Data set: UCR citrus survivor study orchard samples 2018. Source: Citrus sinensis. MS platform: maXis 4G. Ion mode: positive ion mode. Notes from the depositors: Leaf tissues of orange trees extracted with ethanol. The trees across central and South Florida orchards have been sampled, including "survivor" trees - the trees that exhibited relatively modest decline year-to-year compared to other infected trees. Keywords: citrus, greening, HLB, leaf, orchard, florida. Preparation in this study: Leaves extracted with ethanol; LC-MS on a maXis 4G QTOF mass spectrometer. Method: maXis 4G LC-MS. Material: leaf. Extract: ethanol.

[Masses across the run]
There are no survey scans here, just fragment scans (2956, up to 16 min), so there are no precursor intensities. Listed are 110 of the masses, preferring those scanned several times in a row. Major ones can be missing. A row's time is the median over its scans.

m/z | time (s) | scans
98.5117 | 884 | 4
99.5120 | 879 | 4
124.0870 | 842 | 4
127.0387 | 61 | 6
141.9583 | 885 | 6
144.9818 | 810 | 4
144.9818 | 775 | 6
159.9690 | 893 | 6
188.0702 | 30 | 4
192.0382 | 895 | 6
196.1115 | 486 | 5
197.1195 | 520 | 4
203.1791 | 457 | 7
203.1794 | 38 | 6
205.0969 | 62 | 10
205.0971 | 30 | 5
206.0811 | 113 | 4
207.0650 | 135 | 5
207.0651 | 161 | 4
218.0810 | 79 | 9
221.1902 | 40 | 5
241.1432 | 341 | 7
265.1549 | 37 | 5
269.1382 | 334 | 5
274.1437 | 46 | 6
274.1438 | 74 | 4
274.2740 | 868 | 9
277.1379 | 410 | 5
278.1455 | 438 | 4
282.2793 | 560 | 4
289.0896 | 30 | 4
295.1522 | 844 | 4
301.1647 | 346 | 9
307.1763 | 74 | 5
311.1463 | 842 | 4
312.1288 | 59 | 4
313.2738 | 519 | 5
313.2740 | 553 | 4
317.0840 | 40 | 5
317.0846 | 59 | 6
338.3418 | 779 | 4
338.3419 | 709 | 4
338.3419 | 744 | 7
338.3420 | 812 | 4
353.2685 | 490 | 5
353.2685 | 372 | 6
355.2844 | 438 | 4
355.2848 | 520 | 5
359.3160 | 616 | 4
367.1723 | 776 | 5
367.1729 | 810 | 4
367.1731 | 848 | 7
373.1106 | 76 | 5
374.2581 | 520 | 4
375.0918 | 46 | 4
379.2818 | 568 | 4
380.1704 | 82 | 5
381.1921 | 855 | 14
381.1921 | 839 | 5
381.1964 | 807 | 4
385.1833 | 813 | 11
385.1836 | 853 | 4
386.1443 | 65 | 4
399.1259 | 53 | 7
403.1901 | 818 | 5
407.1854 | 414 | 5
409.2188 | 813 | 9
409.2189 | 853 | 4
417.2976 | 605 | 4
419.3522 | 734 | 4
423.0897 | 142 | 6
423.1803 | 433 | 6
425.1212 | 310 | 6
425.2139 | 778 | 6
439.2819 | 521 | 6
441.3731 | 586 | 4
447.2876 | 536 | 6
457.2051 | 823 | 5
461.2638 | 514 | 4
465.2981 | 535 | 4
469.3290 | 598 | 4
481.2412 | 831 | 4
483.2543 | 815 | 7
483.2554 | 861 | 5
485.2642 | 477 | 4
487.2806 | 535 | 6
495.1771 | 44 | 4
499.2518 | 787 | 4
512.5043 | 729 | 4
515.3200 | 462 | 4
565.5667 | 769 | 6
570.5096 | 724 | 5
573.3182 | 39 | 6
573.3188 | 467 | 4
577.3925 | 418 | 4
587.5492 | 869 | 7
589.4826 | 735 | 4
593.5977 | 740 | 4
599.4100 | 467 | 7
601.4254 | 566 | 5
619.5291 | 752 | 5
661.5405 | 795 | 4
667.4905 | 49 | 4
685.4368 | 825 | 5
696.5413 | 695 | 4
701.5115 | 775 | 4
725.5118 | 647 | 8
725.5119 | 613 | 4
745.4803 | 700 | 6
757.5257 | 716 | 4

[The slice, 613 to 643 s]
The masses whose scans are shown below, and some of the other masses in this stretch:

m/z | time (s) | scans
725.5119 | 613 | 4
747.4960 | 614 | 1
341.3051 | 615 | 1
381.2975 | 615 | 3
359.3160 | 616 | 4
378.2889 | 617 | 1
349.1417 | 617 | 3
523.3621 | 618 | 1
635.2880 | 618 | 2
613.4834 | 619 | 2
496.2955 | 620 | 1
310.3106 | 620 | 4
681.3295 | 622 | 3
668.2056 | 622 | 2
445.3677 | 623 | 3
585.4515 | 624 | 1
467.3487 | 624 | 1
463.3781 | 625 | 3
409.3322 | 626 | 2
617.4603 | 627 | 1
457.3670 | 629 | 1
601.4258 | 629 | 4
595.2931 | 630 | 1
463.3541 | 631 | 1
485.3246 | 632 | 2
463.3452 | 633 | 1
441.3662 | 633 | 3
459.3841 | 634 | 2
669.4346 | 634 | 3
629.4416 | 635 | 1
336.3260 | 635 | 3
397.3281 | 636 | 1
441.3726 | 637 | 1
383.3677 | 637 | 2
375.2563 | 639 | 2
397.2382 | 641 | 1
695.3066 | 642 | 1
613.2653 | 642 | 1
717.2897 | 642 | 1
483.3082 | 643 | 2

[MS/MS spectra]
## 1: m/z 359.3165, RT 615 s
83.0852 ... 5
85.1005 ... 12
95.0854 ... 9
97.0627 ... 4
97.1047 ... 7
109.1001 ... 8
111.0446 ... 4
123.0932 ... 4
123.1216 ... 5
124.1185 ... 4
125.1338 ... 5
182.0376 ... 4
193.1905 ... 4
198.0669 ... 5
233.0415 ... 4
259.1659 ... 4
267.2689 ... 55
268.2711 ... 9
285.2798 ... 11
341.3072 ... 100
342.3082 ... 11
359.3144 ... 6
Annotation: Composition C21H43O4+; not identified further. A better scan would help confirm this.

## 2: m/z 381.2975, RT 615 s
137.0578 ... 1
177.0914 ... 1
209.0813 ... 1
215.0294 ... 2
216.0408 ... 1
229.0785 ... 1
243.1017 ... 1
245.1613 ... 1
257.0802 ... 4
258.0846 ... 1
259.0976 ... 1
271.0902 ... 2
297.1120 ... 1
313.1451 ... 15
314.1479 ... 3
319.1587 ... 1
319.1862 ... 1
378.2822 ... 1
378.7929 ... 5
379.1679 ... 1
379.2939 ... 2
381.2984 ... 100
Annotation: Composition C21H42NaO4+; not identified further. Another ion of the same compound would help confirm this.

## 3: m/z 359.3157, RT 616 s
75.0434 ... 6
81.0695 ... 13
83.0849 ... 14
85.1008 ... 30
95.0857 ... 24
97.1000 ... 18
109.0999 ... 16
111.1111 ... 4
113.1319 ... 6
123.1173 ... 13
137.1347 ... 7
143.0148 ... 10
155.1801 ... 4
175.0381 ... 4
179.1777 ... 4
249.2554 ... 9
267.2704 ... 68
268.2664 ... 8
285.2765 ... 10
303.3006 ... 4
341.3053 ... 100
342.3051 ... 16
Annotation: Losses from the precursor: H2O to 341.3053. Composition C21H43O4+; not identified further. A better scan would help confirm this.

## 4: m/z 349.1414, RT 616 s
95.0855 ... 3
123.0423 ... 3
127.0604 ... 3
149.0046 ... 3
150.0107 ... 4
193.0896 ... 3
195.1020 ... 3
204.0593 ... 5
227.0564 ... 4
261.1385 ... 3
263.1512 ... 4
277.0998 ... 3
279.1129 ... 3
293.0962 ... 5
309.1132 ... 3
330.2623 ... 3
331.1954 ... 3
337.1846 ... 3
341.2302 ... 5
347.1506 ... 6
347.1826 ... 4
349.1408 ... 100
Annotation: Tentative composition C20H22NaO4+. A better scan would help confirm this.

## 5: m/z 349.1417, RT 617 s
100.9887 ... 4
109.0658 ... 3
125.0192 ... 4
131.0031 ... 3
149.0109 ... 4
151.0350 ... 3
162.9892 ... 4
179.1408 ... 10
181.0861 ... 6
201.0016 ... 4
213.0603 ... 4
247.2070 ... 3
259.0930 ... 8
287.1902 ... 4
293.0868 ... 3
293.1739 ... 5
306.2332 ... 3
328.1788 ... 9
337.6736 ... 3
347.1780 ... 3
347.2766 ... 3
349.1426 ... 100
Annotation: Tentative composition C20H22NaO4+. A better scan would help confirm this.

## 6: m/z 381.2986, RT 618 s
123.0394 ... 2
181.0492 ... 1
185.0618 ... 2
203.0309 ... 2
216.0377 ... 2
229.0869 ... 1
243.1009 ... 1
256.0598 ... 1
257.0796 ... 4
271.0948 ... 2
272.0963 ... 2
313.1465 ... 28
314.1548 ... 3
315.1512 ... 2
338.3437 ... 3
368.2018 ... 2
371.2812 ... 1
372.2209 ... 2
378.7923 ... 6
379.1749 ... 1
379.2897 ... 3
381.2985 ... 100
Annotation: Composition C21H42NaO4+; not identified further. Another ion of the same compound would help confirm this.

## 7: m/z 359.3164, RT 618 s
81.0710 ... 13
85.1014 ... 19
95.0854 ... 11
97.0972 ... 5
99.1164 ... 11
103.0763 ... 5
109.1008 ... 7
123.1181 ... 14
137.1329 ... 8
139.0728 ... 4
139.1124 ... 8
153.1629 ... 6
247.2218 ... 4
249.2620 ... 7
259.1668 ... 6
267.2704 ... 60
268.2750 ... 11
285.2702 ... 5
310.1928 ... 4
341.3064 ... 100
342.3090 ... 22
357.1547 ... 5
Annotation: Losses from the precursor: H2O to 341.3064. Composition C21H43O4+; not identified further. A better scan would help confirm this.

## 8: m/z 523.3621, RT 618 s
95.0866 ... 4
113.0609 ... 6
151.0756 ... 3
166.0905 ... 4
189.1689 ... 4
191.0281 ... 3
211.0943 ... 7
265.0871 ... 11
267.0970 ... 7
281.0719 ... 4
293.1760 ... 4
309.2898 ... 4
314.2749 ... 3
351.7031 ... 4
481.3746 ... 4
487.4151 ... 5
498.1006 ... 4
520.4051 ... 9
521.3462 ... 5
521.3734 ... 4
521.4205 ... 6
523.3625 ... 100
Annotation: By mass alone: 151.0756 C9H11O2+. No formula scored well. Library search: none.

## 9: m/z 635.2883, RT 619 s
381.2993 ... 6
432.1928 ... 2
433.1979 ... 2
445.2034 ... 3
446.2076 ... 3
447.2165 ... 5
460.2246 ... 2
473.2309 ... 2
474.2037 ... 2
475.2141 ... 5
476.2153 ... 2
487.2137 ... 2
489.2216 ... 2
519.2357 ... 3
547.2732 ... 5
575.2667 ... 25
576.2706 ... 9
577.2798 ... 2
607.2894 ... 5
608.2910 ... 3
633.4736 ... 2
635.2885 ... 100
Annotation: Losses from the precursor: C2H4O2 to 575.2667. C37H39N4O6+; most likely C37H38N4O6 as [M+H]+. No structure assigned. A better scan would help confirm this.

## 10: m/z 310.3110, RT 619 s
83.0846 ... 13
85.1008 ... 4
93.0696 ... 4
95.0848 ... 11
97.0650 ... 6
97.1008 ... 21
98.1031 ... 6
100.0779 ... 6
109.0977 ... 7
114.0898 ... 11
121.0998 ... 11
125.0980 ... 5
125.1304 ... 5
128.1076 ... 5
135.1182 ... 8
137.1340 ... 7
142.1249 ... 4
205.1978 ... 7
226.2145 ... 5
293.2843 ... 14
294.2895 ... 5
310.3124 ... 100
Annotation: Losses from the precursor: NH3 to 293.2843. Candidate ion formulas, none certain: C20H40NO+, score 0.64. The first would be C20H39NO as [M+H]+. Assuming C20H40NO+: fragment formulas: 293.2843 C20H37O+, 97.1008 C7H13+, 83.0846 C6H11+. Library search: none.

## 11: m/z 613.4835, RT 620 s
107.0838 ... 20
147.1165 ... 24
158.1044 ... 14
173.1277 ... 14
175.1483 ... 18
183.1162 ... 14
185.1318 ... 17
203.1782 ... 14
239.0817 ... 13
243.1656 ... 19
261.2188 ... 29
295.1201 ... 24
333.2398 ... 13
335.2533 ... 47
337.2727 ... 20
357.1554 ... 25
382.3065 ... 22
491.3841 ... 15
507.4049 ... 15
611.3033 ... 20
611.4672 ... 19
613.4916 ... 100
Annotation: By mass alone: 147.1165 C11H15+. No formula scored well. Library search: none.

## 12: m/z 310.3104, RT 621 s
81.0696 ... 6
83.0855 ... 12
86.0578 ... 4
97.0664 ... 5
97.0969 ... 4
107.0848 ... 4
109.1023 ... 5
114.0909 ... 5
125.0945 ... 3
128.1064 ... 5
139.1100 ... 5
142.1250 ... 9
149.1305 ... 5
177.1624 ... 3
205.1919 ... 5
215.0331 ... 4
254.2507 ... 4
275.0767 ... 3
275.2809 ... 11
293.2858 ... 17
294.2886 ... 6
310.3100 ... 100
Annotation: Assigned ions: 128.1064 C7H14NO+, 114.0909 C6H12NO+, 83.0855 C6H11+, 81.0696 C6H9+. Composition C20H40NO+; not identified further.

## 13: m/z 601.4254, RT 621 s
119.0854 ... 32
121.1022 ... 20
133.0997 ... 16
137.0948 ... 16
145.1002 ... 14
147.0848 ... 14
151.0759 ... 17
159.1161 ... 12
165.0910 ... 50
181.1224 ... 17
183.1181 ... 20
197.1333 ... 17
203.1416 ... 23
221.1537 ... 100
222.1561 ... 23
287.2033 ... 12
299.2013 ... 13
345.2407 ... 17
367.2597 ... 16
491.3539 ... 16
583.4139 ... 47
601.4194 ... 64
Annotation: Losses from the precursor: H2O to 583.4139. By mass alone: 159.1161 C12H15+, 151.0759 C9H11O2+, 145.1002 C11H13+, 119.0854 C9H11+. No formula scored well. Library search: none.

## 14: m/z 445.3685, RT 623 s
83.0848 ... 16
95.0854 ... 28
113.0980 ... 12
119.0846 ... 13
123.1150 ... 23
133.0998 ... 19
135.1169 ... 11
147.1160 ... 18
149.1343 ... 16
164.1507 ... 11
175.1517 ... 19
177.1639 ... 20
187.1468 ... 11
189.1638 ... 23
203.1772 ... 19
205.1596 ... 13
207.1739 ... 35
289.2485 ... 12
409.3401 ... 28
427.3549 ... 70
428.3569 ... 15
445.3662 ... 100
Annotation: Assigned ions: 427.3549 C29H47O2+, 207.1739 C14H23O+, 189.1638 C14H21+, 95.0854 C7H11+. Composition C29H49O3+; not identified further.

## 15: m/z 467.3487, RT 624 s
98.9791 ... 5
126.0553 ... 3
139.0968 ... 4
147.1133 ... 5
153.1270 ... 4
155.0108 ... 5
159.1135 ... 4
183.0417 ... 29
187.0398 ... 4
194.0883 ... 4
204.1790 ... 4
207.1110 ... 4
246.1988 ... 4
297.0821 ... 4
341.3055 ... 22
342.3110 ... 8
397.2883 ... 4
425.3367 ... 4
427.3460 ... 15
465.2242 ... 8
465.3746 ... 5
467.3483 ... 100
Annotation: Losses from the precursor: C2H2O to 425.3367. Composition C29H48NaO3+; not identified further. Another ion of the same compound would help confirm this.

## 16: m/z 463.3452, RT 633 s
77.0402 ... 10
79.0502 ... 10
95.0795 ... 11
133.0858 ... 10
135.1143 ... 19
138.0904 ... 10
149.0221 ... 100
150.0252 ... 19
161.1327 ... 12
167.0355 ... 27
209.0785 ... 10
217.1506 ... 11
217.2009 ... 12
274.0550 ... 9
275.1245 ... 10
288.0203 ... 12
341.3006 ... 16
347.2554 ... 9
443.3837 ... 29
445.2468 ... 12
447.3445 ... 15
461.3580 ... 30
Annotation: By mass alone: 161.1327 C12H17+, 133.0858 C6H13O3+. No formula scored well. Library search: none.

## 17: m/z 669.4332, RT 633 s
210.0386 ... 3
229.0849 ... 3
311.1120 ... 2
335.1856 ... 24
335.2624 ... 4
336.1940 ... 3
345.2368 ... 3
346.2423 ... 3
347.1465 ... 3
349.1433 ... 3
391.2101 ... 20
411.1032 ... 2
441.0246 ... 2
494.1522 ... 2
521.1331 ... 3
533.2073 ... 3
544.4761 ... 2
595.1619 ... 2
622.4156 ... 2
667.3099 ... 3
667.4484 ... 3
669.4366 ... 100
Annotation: Tentative composition C40H61O8+. A better scan would help confirm this.

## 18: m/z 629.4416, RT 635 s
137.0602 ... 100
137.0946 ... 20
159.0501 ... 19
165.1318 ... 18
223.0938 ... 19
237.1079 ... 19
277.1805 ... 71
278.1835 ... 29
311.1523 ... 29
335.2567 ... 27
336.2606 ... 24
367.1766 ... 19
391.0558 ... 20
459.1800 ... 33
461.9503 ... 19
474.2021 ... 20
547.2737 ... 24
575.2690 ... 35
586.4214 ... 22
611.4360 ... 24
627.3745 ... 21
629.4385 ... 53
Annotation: Tentative composition C38H61O7+. A better scan would help confirm this. Some main peaks are unassigned, so the spectrum may be mixed.

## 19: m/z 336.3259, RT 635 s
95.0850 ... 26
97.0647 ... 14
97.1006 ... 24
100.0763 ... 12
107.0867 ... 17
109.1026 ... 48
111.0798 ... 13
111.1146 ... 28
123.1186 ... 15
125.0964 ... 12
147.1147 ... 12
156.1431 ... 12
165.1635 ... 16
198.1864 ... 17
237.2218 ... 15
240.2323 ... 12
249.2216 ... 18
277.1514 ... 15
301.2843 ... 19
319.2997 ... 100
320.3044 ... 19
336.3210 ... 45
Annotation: Losses from the precursor: NH3 to 319.2997. Assigned ions: 319.2997 C22H39O+, 97.1006 C7H13+, 95.0850 C7H11+. Tentatively the lipid FA 22:2 amide (C22H41NO, [M+H]+).

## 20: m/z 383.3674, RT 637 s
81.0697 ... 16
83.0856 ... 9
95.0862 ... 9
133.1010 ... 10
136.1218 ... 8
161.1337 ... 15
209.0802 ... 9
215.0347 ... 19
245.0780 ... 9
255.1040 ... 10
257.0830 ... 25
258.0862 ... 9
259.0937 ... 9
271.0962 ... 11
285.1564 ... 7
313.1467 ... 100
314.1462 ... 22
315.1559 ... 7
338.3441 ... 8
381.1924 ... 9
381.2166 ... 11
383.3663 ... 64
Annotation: By mass alone: 133.1010 C10H13+, 95.0862 C7H11+, 83.0856 C6H11+, 81.0697 C6H9+. No formula scored well. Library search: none.

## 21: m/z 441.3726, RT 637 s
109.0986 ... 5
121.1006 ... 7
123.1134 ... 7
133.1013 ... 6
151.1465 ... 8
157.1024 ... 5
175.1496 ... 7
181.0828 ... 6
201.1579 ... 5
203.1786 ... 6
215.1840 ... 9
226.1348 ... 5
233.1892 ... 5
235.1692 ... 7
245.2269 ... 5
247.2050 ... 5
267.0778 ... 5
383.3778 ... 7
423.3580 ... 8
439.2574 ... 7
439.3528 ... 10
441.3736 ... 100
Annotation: Assigned ions: 235.1692 C15H23O2+, 203.1786 C15H23+, 121.1006 C9H13+. Tentative composition C30H49O2+.

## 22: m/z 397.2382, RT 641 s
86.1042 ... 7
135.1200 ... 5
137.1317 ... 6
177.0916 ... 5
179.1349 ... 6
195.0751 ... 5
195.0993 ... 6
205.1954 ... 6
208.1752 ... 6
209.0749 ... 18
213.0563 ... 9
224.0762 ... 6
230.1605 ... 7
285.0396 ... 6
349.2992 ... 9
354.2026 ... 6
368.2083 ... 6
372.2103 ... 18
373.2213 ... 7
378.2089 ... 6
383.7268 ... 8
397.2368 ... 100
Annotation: Tentative composition C25H33O4+. May be an in-source fragment.

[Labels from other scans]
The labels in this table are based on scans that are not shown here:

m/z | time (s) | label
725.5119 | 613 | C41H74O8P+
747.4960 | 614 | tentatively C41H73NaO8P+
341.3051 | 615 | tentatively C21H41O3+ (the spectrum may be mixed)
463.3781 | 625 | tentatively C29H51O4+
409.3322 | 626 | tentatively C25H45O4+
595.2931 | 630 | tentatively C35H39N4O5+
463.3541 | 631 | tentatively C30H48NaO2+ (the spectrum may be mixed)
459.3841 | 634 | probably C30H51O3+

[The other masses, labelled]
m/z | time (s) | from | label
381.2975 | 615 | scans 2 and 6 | probably C21H42NaO4+
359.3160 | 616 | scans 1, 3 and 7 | probably C21H43O4+
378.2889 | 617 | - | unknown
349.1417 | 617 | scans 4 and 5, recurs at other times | tentatively C20H22NaO4+ (perhaps background, or a peak's tail)
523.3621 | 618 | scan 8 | unknown
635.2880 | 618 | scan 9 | probably C37H38N4O6 [M+H]+
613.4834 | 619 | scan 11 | unknown
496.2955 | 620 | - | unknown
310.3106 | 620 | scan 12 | probably C20H40NO+
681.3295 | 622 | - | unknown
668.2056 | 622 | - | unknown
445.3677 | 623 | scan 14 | probably C29H49O3+
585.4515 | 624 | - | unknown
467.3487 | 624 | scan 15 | probably C29H48NaO3+
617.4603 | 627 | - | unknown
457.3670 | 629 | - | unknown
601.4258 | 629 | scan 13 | unknown
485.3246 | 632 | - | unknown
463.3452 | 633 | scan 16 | unknown
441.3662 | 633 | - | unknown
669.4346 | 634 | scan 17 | tentatively C40H61O8+
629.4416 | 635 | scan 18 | tentatively C38H61O7+ (the spectrum may be mixed)
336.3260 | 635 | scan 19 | tentatively FA 22:2 amide, C22H41NO [M+H]+, usually a lab contaminant
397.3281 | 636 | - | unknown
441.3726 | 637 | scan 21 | tentatively C30H49O2+
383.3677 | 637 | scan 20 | unknown
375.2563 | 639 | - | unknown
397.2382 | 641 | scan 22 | tentatively C25H33O4+
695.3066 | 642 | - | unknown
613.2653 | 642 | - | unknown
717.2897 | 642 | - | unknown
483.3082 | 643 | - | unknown